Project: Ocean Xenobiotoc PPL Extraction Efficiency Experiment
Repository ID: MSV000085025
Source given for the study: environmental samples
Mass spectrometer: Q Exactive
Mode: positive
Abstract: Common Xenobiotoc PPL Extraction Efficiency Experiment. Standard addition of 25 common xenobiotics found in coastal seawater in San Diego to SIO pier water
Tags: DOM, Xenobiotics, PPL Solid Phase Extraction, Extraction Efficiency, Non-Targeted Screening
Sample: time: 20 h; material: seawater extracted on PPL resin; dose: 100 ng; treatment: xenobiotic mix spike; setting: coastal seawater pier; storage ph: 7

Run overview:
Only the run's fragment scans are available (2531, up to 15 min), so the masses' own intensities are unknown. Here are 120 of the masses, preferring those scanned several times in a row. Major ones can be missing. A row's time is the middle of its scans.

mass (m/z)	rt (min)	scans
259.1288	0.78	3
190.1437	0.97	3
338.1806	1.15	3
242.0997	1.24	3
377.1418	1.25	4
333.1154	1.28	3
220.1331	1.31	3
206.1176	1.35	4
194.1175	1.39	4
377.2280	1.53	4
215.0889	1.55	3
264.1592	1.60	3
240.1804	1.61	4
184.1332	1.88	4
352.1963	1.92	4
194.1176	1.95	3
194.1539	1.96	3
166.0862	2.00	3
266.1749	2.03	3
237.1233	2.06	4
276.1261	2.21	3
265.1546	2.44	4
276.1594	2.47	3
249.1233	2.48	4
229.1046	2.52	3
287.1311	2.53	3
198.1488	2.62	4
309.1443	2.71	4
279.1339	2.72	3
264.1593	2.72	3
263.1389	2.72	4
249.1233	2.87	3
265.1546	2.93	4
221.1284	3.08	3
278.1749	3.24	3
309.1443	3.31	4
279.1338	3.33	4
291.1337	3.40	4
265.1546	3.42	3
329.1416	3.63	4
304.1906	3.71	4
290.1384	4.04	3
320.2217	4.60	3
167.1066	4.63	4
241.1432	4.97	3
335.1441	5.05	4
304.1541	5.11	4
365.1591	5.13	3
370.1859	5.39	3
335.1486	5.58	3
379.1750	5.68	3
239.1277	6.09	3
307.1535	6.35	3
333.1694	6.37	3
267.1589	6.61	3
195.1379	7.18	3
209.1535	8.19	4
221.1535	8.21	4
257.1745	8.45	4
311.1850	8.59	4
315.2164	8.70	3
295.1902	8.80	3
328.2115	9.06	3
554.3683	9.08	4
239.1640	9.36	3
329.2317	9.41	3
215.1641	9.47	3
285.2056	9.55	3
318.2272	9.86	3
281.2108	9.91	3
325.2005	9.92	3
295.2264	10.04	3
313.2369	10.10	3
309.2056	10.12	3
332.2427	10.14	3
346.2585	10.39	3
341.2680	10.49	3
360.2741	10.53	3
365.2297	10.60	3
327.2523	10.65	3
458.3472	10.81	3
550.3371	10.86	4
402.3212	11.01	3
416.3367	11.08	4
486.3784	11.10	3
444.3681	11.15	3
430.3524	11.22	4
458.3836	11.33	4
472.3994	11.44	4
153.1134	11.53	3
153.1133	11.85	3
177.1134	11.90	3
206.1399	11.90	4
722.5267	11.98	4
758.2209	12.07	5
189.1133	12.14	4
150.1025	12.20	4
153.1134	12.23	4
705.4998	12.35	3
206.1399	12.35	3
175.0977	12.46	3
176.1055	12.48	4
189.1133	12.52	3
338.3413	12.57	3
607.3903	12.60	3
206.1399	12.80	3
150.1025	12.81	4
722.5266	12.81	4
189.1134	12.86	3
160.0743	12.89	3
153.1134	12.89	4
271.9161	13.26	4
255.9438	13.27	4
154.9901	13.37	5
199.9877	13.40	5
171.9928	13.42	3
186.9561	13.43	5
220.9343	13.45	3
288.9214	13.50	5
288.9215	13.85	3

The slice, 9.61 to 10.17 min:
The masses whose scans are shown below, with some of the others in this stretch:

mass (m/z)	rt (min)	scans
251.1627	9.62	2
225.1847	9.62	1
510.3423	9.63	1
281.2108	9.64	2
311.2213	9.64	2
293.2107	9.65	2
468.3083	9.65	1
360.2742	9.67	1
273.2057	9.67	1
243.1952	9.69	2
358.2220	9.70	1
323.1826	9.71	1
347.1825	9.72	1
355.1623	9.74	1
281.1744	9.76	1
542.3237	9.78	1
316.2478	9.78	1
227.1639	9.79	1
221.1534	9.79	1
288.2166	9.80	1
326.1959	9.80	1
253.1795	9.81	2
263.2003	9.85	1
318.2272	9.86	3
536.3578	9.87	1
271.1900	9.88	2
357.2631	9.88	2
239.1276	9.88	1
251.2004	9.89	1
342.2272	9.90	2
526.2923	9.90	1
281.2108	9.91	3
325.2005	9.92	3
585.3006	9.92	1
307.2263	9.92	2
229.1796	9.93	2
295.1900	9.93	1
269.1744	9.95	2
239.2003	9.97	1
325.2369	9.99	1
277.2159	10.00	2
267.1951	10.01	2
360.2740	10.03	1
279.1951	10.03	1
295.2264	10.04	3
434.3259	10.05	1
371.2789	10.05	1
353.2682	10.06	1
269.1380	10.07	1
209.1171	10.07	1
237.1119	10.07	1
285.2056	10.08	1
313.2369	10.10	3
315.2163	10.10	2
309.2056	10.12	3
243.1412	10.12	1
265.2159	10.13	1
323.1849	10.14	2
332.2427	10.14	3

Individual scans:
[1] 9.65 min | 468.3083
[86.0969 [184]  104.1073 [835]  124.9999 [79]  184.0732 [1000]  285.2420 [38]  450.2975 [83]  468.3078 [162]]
Lipid: LPC 14:0 (C22H46NO7P, [M+H]+). Branching and the place of the chain on the backbone are not determined.
Annotated peaks:
86.0969 C5H12N+
104.1073 C5H14NO+
124.9999 C2H6O4P+
184.0732 C5H15NO4P+
468.3078 precursor

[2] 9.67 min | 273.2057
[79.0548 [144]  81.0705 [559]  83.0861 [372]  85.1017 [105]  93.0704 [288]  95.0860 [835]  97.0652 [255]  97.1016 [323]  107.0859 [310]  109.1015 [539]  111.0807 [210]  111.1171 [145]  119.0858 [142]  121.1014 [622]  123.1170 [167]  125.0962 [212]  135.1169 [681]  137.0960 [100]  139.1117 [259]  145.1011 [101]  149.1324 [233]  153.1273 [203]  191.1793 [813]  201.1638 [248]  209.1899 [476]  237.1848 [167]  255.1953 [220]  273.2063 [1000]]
Ion C15H29O4+, likely [M+H]+ of C15H28O4; structure open. Class: Fatty Acyls.
Annotated peaks:
79.0548 C6H7+
81.0705 C6H9+
83.0861 C6H11+
85.1017 C6H13+
93.0704 C7H9+
95.0860 C7H11+
97.0652 C6H9O+
97.1016 C7H13+
107.0859 C8H11+
109.1015 C8H13+
111.0807 C7H11O+
111.1171 C8H15+
119.0858 C9H11+
123.1170 C9H15+
125.0962 C8H13O+
135.1169 C10H15+
137.0960 C9H13O+
139.1117 C9H15O+
145.1011 C11H13+
149.1324 C11H17+
153.1273 C10H17O+
191.1793 C14H23+
201.1638 C15H21+
209.1899 C14H25O+ (CH2O2 + H2O lost)
237.1848 C15H25O2+ (2 H2O lost)
255.1953 C15H27O3+ (H2O lost)
273.2063 precursor
Candidates for C15H28O4 [M+H]+, with the chance of each:
Pentadecanedioic acid, O=C(O)CCCCCCCCCCCCCC(=O)O (46%)
other (54%)

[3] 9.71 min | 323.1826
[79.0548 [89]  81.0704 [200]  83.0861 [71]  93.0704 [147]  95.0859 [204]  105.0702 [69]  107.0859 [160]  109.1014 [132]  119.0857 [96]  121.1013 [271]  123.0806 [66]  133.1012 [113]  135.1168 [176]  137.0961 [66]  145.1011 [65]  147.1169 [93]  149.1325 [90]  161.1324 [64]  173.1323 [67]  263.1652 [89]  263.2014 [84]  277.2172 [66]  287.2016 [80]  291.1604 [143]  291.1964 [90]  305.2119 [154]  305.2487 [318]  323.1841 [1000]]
Ion C16H28NaO5+, likely [M+Na]+ of C16H28O5; structure open. Another ion of the same compound would help confirm this.
Annotated peaks:
79.0548 C6H7+
81.0704 C6H9+
83.0861 C6H11+
93.0704 C7H9+
95.0859 C7H11+
105.0702 C8H9+
107.0859 C8H11+
109.1014 C8H13+
119.0857 C9H11+
123.0806 C8H11O+
135.1168 C10H15+
137.0961 C9H13O+
145.1011 C11H13+
147.1169 C11H15+
149.1325 C11H17+
161.1324 C12H17+
173.1323 C13H17+
263.1652 C16H23O3+
323.1841 precursor

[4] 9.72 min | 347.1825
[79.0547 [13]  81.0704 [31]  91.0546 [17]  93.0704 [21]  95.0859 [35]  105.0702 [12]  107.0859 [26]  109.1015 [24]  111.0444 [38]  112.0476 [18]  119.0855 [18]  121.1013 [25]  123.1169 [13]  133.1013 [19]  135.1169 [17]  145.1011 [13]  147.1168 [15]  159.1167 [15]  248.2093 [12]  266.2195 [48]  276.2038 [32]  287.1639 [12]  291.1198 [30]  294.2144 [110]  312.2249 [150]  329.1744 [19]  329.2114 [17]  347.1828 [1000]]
Tentative composition C18H28NaO5+. Another ion of the same compound would help confirm this.

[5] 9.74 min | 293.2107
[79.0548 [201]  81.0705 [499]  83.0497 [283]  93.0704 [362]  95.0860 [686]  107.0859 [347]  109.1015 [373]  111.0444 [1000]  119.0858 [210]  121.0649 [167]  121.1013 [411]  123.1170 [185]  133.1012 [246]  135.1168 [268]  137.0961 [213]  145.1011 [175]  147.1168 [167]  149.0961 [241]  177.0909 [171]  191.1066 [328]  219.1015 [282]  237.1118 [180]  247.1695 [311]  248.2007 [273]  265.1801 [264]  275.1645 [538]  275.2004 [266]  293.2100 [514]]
Ion formula C18H29O3+; adduct and structure open.
Annotated peaks:
79.0548 C6H7+
81.0705 C6H9+
83.0497 C5H7O+
93.0704 C7H9+
95.0860 C7H11+
107.0859 C8H11+
109.1015 C8H13+
111.0444 C6H7O2+
119.0858 C9H11+
121.0649 C8H9O+
123.1170 C9H15+
135.1168 C10H15+
137.0961 C9H13O+
145.1011 C11H13+
147.1168 C11H15+
149.0961 C10H13O+
177.0909 C11H13O2+
191.1066 C12H15O2+
247.1695 C16H23O2+ (C2H6O lost)
265.1801 C16H25O3+ (C2H4 lost)
275.2004 C18H27O2+ (H2O lost)
293.2100 precursor

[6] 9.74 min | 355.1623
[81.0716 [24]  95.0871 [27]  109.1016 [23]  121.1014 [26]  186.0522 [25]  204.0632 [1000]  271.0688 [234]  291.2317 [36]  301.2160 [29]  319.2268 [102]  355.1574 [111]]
[M+Na]+ of C18H24N2O4, probably Isoxaben, CCC(C)(CC)c1cc(NC(=O)c2c(OC)cccc2OC)on1. Class: Benzene and substituted derivatives.
Annotated peaks:
204.0632 C9H11NNaO3+
271.0688 C12H12N2NaO4+ (C6H12 lost)
Candidates for C18H24N2O4 [M+Na]+, with the chance of each:
Isoxaben, CCC(C)(CC)c1cc(NC(=O)c2c(OC)cccc2OC)on1 (74%)
10-(2-cyanoprop-2-enoyloxy)decyl 2-cyanoprop-2-enoate, C=C(C#N)C(=O)OCCCCCCCCCCOC(=O)C(=C)C#N (3%)
other (23%)

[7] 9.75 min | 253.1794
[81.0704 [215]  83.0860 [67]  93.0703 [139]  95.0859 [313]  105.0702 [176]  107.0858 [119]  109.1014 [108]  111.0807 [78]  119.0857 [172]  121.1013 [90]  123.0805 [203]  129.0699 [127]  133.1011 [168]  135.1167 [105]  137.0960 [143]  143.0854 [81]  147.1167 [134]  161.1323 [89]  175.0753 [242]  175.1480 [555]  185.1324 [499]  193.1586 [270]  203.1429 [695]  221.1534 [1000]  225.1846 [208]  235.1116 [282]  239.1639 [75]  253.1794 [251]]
Ion formula C15H25O3+; adduct and structure open.
Annotated peaks:
81.0704 C6H9+
83.0860 C6H11+
93.0703 C7H9+
95.0859 C7H11+
105.0702 C8H9+
107.0858 C8H11+
109.1014 C8H13+
111.0807 C7H11O+
119.0857 C9H11+
123.0805 C8H11O+
129.0699 C10H9+
135.1167 C10H15+
137.0960 C9H13O+
147.1167 C11H15+
161.1323 C12H17+ (C3H8O3 lost)
175.1480 C13H19+ (C2H6O3 lost)
185.1324 C14H17+
193.1586 C13H21O+ (C2H4O2 lost)
203.1429 C14H19O+
221.1534 C14H21O2+ (CH4O lost)
225.1846 C14H25O2+ (CO lost)
239.1639 C14H23O3+ (CH2 lost)
253.1794 precursor

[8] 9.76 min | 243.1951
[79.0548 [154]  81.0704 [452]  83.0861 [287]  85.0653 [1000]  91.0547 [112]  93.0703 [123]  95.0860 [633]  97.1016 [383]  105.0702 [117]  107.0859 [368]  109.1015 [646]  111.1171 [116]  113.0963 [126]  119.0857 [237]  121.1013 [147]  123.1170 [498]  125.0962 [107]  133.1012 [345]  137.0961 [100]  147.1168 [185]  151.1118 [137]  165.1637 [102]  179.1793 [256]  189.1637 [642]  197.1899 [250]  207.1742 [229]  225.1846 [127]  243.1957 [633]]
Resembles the [M+H]+ spectrum of 12-Hydroxy lauric acid (O=C(O)CCCCCCCCCCCO, m/z 217.1798); the precursor differs by +C2H2. Ion C14H27O3+, neutral C14H26O3. Probably C2H2 more (two carbons and a double bond); the site is not known. The link is tentative.
Annotated peaks:
79.0548 C6H7+
81.0704 C6H9+
83.0861 C6H11+
85.0653 C5H9O+
93.0703 C7H9+
95.0860 C7H11+
97.1016 C7H13+
105.0702 C8H9+
107.0859 C8H11+
109.1015 C8H13+
111.1171 C8H15+
113.0963 C7H13O+
119.0857 C9H11+
123.1170 C9H15+
125.0962 C8H13O+
147.1168 C11H15+
165.1637 C12H21+ (C2H6O3 lost)
189.1637 C14H21+ (3 H2O lost)
207.1742 C14H23O+ (2 H2O lost)
225.1846 C14H25O2+ (H2O lost)
243.1957 precursor

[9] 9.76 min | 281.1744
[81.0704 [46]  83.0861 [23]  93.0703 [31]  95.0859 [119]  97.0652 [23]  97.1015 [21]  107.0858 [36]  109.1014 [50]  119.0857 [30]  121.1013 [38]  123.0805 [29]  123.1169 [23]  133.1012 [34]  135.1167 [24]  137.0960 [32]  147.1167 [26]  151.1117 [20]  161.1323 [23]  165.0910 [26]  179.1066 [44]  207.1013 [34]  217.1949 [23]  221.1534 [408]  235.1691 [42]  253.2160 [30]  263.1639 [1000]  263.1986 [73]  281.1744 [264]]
Ion C16H25O4+, likely [M+H]+ of C16H24O4; structure open.
Annotated peaks:
81.0704 C6H9+
95.0859 C7H11+
109.1014 C8H13+
179.1066 C11H15O2+
221.1534 C14H21O2+ (C2H4O2 lost)
235.1691 C15H23O2+ (CH2O2 lost)
263.1639 C16H23O3+ (H2O lost)
281.1744 precursor

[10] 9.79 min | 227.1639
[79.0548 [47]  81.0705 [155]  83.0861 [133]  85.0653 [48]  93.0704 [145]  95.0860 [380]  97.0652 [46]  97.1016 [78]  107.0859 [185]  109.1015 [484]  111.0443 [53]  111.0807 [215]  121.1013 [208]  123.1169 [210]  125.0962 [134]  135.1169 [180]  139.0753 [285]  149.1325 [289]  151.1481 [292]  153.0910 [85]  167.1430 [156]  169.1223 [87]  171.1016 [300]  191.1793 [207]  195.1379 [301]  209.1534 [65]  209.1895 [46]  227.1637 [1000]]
Ion C13H23O3+, likely [M+H]+ of C13H22O3; structure open.
Annotated peaks:
79.0548 C6H7+
81.0705 C6H9+
83.0861 C6H11+
85.0653 C5H9O+
93.0704 C7H9+
95.0860 C7H11+
97.0652 C6H9O+
97.1016 C7H13+
107.0859 C8H11+
109.1015 C8H13+
111.0443 C6H7O2+
111.0807 C7H11O+
123.1169 C9H15+
125.0962 C8H13O+
135.1169 C10H15+ (C3H8O3 lost)
139.0753 C8H11O2+ (C5H12O lost)
149.1325 C11H17+ (C2H6O3 lost)
151.1481 C11H19+ (C2H4O3 lost)
153.0910 C9H13O2+ (C4H10O lost)
167.1430 C11H19O+ (C2H4O2 lost)
169.1223 C10H17O2+ (C3H6O lost)
171.1016 C9H15O3+ (C4H8 lost)
195.1379 C12H19O2+ (CH4O lost)
209.1534 C13H21O2+ (H2O lost)
227.1637 precursor

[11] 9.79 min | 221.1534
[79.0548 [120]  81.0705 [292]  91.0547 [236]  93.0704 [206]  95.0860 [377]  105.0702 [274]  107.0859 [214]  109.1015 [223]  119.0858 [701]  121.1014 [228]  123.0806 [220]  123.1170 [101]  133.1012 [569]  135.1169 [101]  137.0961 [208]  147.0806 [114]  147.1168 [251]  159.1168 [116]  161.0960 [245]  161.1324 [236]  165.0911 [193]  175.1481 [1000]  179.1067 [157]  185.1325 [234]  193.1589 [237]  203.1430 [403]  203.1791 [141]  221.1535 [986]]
Ion formula C14H21O2+; adduct and structure open.
Annotated peaks:
79.0548 C6H7+
81.0705 C6H9+
91.0547 C7H7+
93.0704 C7H9+
95.0860 C7H11+
105.0702 C8H9+
107.0859 C8H11+
109.1015 C8H13+
119.0858 C9H11+
123.0806 C8H11O+ (C6H10O lost)
123.1170 C9H15+ (C5H6O2 lost)
135.1169 C10H15+ (C4H6O2 lost)
137.0961 C9H13O+ (C5H8O lost)
147.0806 C10H11O+ (C4H10O lost)
147.1168 C11H15+ (C3H6O2 lost)
159.1168 C12H15+ (C2H6O2 lost)
161.0960 C11H13O+ (C3H8O lost)
161.1324 C12H17+ (C2H4O2 lost)
165.0911 C10H13O2+ (C4H8 lost)
175.1481 C13H19+ (CH2O2 lost)
179.1067 C11H15O2+ (C3H6 lost)
185.1325 C14H17+ (2 H2O lost)
193.1589 C13H21O+ (CO lost)
203.1430 C14H19O+ (H2O lost)
221.1535 precursor

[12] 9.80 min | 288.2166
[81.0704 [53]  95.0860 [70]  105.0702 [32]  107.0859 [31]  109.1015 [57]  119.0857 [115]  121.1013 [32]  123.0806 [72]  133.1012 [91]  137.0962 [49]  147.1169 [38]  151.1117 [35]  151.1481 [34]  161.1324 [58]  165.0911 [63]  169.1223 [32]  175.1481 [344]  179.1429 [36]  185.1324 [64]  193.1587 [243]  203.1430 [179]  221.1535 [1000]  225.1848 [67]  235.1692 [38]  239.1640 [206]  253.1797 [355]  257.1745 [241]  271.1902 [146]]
Ion C15H30NO4+, likely [M+NH4]+ of C15H26O4; structure open.
Annotated peaks:
81.0704 C6H9+
95.0860 C7H11+
109.1015 C8H13+
119.0857 C9H11+
123.0806 C8H11O+
137.0962 C9H13O+
161.1324 C12H17+
175.1481 C13H19+
185.1324 C14H17+
193.1587 C13H21O+
203.1430 C14H19O+
221.1535 C14H21O2+
225.1848 C14H25O2+ (CH5NO2 lost)
239.1640 C14H23O3+
253.1797 C15H25O3+ (H2O + NH3 lost)
257.1745 C14H25O4+ (CH5N lost)
271.1902 C15H27O4+ (NH3 lost)

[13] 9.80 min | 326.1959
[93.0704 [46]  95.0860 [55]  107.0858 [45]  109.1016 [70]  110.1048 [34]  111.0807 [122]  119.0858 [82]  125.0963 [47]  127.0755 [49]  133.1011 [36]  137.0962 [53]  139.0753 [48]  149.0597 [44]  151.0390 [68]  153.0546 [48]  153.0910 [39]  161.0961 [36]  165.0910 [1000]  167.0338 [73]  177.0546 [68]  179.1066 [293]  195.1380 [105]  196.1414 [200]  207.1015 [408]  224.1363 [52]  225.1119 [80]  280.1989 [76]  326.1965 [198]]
Ion formula C17H28NO5+; adduct and structure open.
Annotated peaks:
93.0704 C7H9+
95.0860 C7H11+
107.0858 C8H11+
109.1016 C8H13+
111.0807 C7H11O+
119.0858 C9H11+
125.0963 C8H13O+
127.0755 C7H11O2+
137.0962 C9H13O+
139.0753 C8H11O2+
149.0597 C9H9O2+
151.0390 C8H7O3+
153.0546 C8H9O3+
165.0910 C10H13O2+
167.0338 C8H7O4+
177.0546 C10H9O3+
179.1066 C11H15O2+
195.1380 C12H19O2+
207.1015 C12H15O3+
225.1119 C12H17O4+
326.1965 precursor

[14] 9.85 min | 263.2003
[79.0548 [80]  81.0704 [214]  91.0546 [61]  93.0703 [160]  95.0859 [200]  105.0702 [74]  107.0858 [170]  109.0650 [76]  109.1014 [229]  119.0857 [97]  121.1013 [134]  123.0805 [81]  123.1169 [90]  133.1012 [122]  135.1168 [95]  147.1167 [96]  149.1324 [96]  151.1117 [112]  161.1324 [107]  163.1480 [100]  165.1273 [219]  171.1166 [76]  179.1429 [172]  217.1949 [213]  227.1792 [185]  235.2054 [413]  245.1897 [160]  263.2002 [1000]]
Ion formula C17H27O2+; adduct and structure open.
Annotated peaks:
79.0548 C6H7+
81.0704 C6H9+
91.0546 C7H7+
93.0703 C7H9+
95.0859 C7H11+
105.0702 C8H9+
107.0858 C8H11+
109.0650 C7H9O+
109.1014 C8H13+
119.0857 C9H11+
123.0805 C8H11O+
123.1169 C9H15+
135.1168 C10H15+
147.1167 C11H15+
149.1324 C11H17+
151.1117 C10H15O+
161.1324 C12H17+
163.1480 C12H19+
165.1273 C11H17O+ (C6H10O lost)
179.1429 C12H19O+ (C5H8O lost)
217.1949 C16H25+ (CH2O2 lost)
227.1792 C17H23+ (2 H2O lost)
235.2054 C16H27O+ (CO lost)
245.1897 C17H25O+ (H2O lost)
263.2002 precursor

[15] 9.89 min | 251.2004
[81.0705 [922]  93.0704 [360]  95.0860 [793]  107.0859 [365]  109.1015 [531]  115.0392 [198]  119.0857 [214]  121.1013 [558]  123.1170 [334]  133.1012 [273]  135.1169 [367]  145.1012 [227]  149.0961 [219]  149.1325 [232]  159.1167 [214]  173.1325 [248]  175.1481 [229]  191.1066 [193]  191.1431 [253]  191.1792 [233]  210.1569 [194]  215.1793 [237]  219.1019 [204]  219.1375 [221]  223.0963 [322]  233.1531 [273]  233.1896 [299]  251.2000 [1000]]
Ion formula C16H27O2+; adduct and structure open.
Annotated peaks:
81.0705 C6H9+
93.0704 C7H9+
95.0860 C7H11+
107.0859 C8H11+
109.1015 C8H13+
119.0857 C9H11+
123.1170 C9H15+
135.1169 C10H15+
149.0961 C10H13O+
149.1325 C11H17+
173.1325 C13H17+
175.1481 C13H19+ (C3H8O2 lost)
191.1431 C13H19O+ (C3H8O lost)
191.1792 C14H23+ (C2H4O2 lost)
215.1793 C16H23+ (2 H2O lost)
233.1896 C16H25O+ (H2O lost)
251.2000 precursor

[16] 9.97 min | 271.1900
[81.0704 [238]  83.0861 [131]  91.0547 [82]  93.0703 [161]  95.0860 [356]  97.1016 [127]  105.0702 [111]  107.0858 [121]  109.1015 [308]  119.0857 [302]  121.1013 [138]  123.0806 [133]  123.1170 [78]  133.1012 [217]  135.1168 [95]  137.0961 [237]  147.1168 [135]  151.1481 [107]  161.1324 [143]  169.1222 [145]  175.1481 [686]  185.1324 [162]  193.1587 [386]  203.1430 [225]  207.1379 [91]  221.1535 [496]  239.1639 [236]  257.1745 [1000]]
Elutes with scan 12, and together they fit one molecule, C15H26O4, as [M+NH4]+ there and [M+H]+ here. A weak lead: FA 14:2;O2 methyl ester, C15H26O4, [M+H]+.
Annotated peaks:
81.0704 C6H9+
83.0861 C6H11+
91.0547 C7H7+
93.0703 C7H9+
95.0860 C7H11+
97.1016 C7H13+
105.0702 C8H9+
107.0858 C8H11+
109.1015 C8H13+
119.0857 C9H11+
123.0806 C8H11O+
123.1170 C9H15+
135.1168 C10H15+
137.0961 C9H13O+
147.1168 C11H15+
151.1481 C11H19+
161.1324 C12H17+
169.1222 C10H17O2+
175.1481 C13H19+
185.1324 C14H17+
193.1587 C13H21O+ (C2H6O3 lost)
203.1430 C14H19O+
207.1379 C13H19O2+
221.1535 C14H21O2+
239.1639 C14H23O3+ (CH4O lost)
257.1745 C14H25O4+ (CH2 lost)

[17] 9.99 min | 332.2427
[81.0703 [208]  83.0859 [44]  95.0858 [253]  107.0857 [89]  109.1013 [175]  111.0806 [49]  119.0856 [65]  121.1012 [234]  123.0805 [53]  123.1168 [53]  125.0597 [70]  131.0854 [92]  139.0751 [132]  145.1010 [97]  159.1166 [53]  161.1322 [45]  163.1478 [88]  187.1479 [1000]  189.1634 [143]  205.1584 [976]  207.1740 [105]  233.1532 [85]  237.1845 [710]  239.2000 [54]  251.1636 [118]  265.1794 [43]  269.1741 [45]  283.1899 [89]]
Ion C17H34NO5+, likely [M+NH4]+ of C17H30O5; structure open.
Annotated peaks:
81.0703 C6H9+
83.0859 C6H11+
95.0858 C7H11+
107.0857 C8H11+
109.1013 C8H13+
111.0806 C7H11O+
119.0856 C9H11+
123.0805 C8H11O+
123.1168 C9H15+
125.0597 C7H9O2+
131.0854 C10H11+
139.0751 C8H11O2+
145.1010 C11H13+
159.1166 C12H15+
161.1322 C12H17+
163.1478 C12H19+
187.1479 C14H19+
189.1634 C14H21+
205.1584 C14H21O+
207.1740 C14H23O+
233.1532 C15H21O2+

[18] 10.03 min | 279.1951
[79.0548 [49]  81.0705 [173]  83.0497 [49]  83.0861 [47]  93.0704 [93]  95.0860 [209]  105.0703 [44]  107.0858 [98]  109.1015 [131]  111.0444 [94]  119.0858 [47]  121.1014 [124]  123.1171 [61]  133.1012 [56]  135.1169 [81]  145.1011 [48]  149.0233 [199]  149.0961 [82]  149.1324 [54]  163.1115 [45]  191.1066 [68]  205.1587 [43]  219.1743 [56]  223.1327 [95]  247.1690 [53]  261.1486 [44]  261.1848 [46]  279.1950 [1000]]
Ion formula C17H27O3+; adduct and structure open.
Annotated peaks:
79.0548 C6H7+
81.0705 C6H9+
83.0497 C5H7O+
83.0861 C6H11+
93.0704 C7H9+
95.0860 C7H11+
105.0703 C8H9+
107.0858 C8H11+
109.1015 C8H13+
111.0444 C6H7O2+
119.0858 C9H11+
123.1171 C9H15+
135.1169 C10H15+
145.1011 C11H13+
149.0961 C10H13O+
149.1324 C11H17+
163.1115 C11H15O+
191.1066 C12H15O2+ (C5H12O lost)
205.1587 C14H21O+ (C3H6O2 lost)
219.1743 C15H23O+ (C2H4O2 lost)
223.1327 C13H19O3+ (C4H8 lost)
247.1690 C16H23O2+ (CH4O lost)
261.1848 C17H25O2+ (H2O lost)
279.1950 precursor

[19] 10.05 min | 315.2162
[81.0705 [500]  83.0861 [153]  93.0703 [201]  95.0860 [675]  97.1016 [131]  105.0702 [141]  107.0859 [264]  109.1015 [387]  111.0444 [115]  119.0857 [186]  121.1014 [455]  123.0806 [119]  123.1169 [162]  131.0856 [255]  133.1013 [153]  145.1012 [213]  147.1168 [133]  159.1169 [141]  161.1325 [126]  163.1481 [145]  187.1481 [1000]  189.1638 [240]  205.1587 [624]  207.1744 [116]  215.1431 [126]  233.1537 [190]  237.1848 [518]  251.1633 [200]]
Appears at about the same time as scan 17, and the two masses fit one molecule, C17H30O5, as [M+NH4]+ there and [M+H]+ here. The ion is then C17H31O5+.
Annotated peaks:
81.0705 C6H9+
83.0861 C6H11+
93.0703 C7H9+
95.0860 C7H11+
97.1016 C7H13+
105.0702 C8H9+
107.0859 C8H11+
109.1015 C8H13+
111.0444 C6H7O2+
119.0857 C9H11+
123.0806 C8H11O+
123.1169 C9H15+
131.0856 C10H11+
145.1012 C11H13+
147.1168 C11H15+
159.1169 C12H15+
161.1325 C12H17+
163.1481 C12H19+
187.1481 C14H19+
189.1638 C14H21+
205.1587 C14H21O+
207.1744 C14H23O+
215.1431 C15H19O+
233.1537 C15H21O2+
237.1848 C15H25O2+ (C2H6O3 lost)

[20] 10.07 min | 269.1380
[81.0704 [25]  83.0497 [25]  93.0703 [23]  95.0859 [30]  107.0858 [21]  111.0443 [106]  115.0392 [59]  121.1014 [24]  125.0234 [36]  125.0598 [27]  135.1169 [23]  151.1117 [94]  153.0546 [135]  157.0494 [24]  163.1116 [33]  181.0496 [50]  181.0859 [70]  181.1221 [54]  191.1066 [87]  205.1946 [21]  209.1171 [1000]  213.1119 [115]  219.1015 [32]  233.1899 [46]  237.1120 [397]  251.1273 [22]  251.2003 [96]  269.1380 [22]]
Ion C14H21O5+, likely [M+H]+ of C14H20O5; structure open.
Annotated peaks:
111.0443 C6H7O2+
115.0392 C5H7O3+
151.1117 C10H15O+
153.0546 C8H9O3+
181.0496 C9H9O4+ (C5H12O lost)
181.0859 C10H13O3+ (C4H8O2 lost)
181.1221 C11H17O2+ (C3H4O3 lost)
191.1066 C12H15O2+ (C2H6O3 lost)
209.1171 C12H17O3+ (C2H4O2 lost)
213.1119 C11H17O4+ (C3H4O lost)
237.1120 C13H17O4+ (CH4O lost)
269.1380 precursor
Candidates for C14H20O5 [M+H]+, with the chance of each:
methyl 5-(4,4-dimethyl-2,6-dioxocyclohexyl)-5-oxopentanoate, COC(=O)CCCC(=O)C1C(=O)CC(C)(C)CC1=O (17%)
COC(=O)CC1CCOC(=O)C12CC(C)(C)CC2=O (12%)
COC(=O)CCC(O)=C1C(=O)CC(C)(C)C(C)C1=O (in silico) (4%)
other (67%)

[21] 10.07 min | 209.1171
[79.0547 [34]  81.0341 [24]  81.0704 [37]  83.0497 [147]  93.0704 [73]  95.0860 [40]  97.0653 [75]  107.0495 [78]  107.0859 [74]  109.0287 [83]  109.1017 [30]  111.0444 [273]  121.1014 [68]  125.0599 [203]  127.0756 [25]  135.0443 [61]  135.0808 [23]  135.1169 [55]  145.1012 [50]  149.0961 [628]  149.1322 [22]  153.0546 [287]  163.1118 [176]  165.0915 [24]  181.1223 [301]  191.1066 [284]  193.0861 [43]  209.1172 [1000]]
Ion formula C12H17O3+; adduct and structure open.
Annotated peaks:
79.0547 C6H7+
81.0704 C6H9+
83.0497 C5H7O+
93.0704 C7H9+
95.0860 C7H11+
97.0653 C6H9O+
107.0495 C7H7O+
107.0859 C8H11+
109.0287 C6H5O2+
109.1017 C8H13+
111.0444 C6H7O2+ (C6H10O lost)
125.0599 C7H9O2+ (C5H8O lost)
127.0756 C7H11O2+ (C5H6O lost)
135.0443 C8H7O2+ (C4H10O lost)
135.1169 C10H15+ (C2H2O3 lost)
145.1012 C11H13+ (CH2O2 + H2O lost)
149.0961 C10H13O+ (C2H4O2 lost)
153.0546 C8H9O3+ (C4H8 lost)
163.1118 C11H15O+ (CH2O2 lost)
181.1223 C11H17O2+ (CO lost)
191.1066 C12H15O2+ (H2O lost)
193.0861 C11H13O3+ (CH4 lost)
209.1172 precursor

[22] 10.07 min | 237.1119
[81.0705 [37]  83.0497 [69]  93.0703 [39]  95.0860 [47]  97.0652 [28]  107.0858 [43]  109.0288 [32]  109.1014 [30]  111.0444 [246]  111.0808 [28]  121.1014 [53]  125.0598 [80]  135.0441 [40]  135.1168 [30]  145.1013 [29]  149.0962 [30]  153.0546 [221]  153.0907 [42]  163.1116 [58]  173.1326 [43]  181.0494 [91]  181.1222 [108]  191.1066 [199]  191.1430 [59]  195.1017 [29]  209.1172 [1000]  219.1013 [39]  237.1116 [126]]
Ion formula C13H17O4+; adduct and structure open.
Annotated peaks:
83.0497 C5H7O+
95.0860 C7H11+
107.0858 C8H11+
111.0444 C6H7O2+
125.0598 C7H9O2+
135.0441 C8H7O2+
153.0546 C8H9O3+ (C5H8O lost)
153.0907 C9H13O2+ (C4H4O2 lost)
163.1116 C11H15O+ (C2H2O3 lost)
181.0494 C9H9O4+ (C4H8 lost)
181.1222 C11H17O2+ (C2O2 lost)
191.1066 C12H15O2+ (CH2O2 lost)
209.1172 C12H17O3+ (CO lost)
237.1116 precursor

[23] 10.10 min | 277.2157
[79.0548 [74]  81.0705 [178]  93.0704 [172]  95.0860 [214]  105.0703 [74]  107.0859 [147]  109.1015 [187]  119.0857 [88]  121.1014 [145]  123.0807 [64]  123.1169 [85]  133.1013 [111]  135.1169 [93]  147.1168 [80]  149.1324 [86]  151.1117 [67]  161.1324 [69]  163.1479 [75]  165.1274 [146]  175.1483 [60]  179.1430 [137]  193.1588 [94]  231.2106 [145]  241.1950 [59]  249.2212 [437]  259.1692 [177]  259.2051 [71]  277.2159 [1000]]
Ion formula C18H29O2+; adduct and structure open.
Annotated peaks:
79.0548 C6H7+
81.0705 C6H9+
93.0704 C7H9+
95.0860 C7H11+
105.0703 C8H9+
107.0859 C8H11+
109.1015 C8H13+
119.0857 C9H11+
123.0807 C8H11O+
123.1169 C9H15+
135.1169 C10H15+
147.1168 C11H15+
149.1324 C11H17+
151.1117 C10H15O+
161.1324 C12H17+
163.1479 C12H19+
165.1274 C11H17O+
175.1483 C13H19+
179.1430 C12H19O+ (C6H10O lost)
193.1588 C13H21O+ (C5H8O lost)
231.2106 C17H27+ (CH2O2 lost)
241.1950 C18H25+ (2 H2O lost)
249.2212 C17H29O+ (CO lost)
277.2159 precursor

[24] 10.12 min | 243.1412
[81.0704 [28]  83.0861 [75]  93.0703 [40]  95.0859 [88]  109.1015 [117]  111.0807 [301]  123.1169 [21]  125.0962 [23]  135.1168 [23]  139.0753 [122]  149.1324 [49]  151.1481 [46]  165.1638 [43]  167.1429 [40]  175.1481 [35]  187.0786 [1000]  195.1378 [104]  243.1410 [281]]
Ion C13H23O2S+, likely [M+H]+ of C13H22O2S; structure open.
Annotated peaks:
83.0861 C6H11+
95.0859 C7H11+
109.1015 C8H13+
111.0807 C7H11O+
139.0753 C8H11O2+
149.1324 C11H17+ (C2H6O2S lost)
151.1481 C11H19+ (C2H4O2S lost)
165.1638 C12H21+ (CH2O2S lost)
187.0786 C9H15O2S+ (C4H8 lost)
195.1378 C12H19O2+ (CH4S lost)
243.1410 precursor

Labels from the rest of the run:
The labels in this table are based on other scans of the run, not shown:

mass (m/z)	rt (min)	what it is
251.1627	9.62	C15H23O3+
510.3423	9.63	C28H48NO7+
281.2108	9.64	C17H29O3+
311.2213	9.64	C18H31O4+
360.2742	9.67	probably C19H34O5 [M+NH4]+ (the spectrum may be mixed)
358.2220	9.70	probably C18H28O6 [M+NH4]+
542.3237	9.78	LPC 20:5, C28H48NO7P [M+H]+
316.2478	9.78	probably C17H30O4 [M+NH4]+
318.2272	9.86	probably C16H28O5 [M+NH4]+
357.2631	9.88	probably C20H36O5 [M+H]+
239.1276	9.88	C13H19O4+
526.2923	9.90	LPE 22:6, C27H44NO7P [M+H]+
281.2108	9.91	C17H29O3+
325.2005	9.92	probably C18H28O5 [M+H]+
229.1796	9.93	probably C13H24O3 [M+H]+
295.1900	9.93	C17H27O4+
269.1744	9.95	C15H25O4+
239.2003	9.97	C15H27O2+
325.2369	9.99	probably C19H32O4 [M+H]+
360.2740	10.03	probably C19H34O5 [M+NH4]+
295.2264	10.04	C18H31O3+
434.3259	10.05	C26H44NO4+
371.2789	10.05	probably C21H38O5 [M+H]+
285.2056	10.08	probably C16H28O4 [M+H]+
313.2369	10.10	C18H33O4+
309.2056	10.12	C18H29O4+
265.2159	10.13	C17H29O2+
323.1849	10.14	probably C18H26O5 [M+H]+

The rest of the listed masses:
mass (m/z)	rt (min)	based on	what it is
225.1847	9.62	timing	probably [M+H-H2O]+ of the molecule that gives 243.1952 (C14H26O3)
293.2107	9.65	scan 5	C18H29O3+
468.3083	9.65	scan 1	LPC 14:0, C22H46NO7P [M+H]+
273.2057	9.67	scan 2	probably C15H28O4 [M+H]+
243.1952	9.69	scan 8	probably C14H26O3 [M+H]+
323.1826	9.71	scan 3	probably C16H28O5 [M+Na]+
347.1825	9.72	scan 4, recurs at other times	tentatively C18H28NaO5+ (perhaps background, or a peak's tail)
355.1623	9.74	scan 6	likely Isoxaben, C18H24N2O4 [M+Na]+
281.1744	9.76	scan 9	probably C16H24O4 [M+H]+
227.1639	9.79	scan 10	probably C13H22O3 [M+H]+
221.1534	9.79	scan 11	C14H21O2+
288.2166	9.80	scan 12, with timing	probably [M+NH4]+ of the molecule that gives 271.1900 (tentatively FA 14:2;O2 methyl ester)
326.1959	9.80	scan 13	C17H28NO5+
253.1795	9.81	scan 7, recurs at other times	C15H25O3+ (perhaps background, or a peak's tail)
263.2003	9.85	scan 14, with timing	probably [M+H-2H2O]+ of the molecule that gives 316.2478 (C17H30O4)
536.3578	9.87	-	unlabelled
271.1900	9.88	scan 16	tentatively FA 14:2;O2 methyl ester, C15H26O4 [M+H]+
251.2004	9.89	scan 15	C16H27O2+
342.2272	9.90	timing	probably [M+NH4]+ of the molecule that gives 325.2005 (C18H28O5)
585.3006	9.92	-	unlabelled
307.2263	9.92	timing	probably [M+H-H2O]+ of the molecule that gives 325.2369 (C19H32O4)
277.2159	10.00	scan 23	C18H29O2+
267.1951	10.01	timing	probably [M+H-H2O]+ of the molecule that gives 285.2056 (C16H28O4)
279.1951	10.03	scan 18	C17H27O3+
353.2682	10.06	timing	probably [M+H-H2O]+ of the molecule that gives 371.2789 (C21H38O5)
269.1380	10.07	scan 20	probably C14H20O5 [M+H]+
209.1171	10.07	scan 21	C12H17O3+
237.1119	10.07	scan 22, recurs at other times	C13H17O4+ (perhaps background, or a peak's tail)
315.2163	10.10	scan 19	probably C17H30O5 [M+H]+
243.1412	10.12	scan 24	probably C13H22O2S [M+H]+
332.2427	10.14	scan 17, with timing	probably [M+NH4]+ of the molecule that gives 315.2163 (C17H30O5)

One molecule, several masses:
- At 9.69 min, 2 masses probably come from one molecule, C14H26O3: 243.1952 [M+H]+ and 225.1847 [M+H-H2O]+.
- At 9.78 min, 2 masses probably come from one molecule, C17H30O4: 316.2478 [M+NH4]+ and 263.2003 [M+H-2H2O]+.
- At 9.88 min, 2 masses probably come from one molecule, tentatively FA 14:2;O2 methyl ester (C15H26O4): 271.1900 [M+H]+ and 288.2166 [M+NH4]+.
- At 9.92 min, 2 masses probably come from one molecule, C18H28O5: 325.2005 [M+H]+ and 342.2272 [M+NH4]+.
- At 9.99 min, 2 masses probably come from one molecule, C19H32O4: 325.2369 [M+H]+ and 307.2263 [M+H-H2O]+.
- At 10.05 min, 2 masses probably come from one molecule, C21H38O5: 371.2789 [M+H]+ and 353.2682 [M+H-H2O]+.
- At 10.08 min, 2 masses probably come from one molecule, C16H28O4: 285.2056 [M+H]+ and 267.1951 [M+H-H2O]+.
- At 10.10 min, 2 masses probably come from one molecule, C17H30O5: 315.2163 [M+H]+ and 332.2427 [M+NH4]+.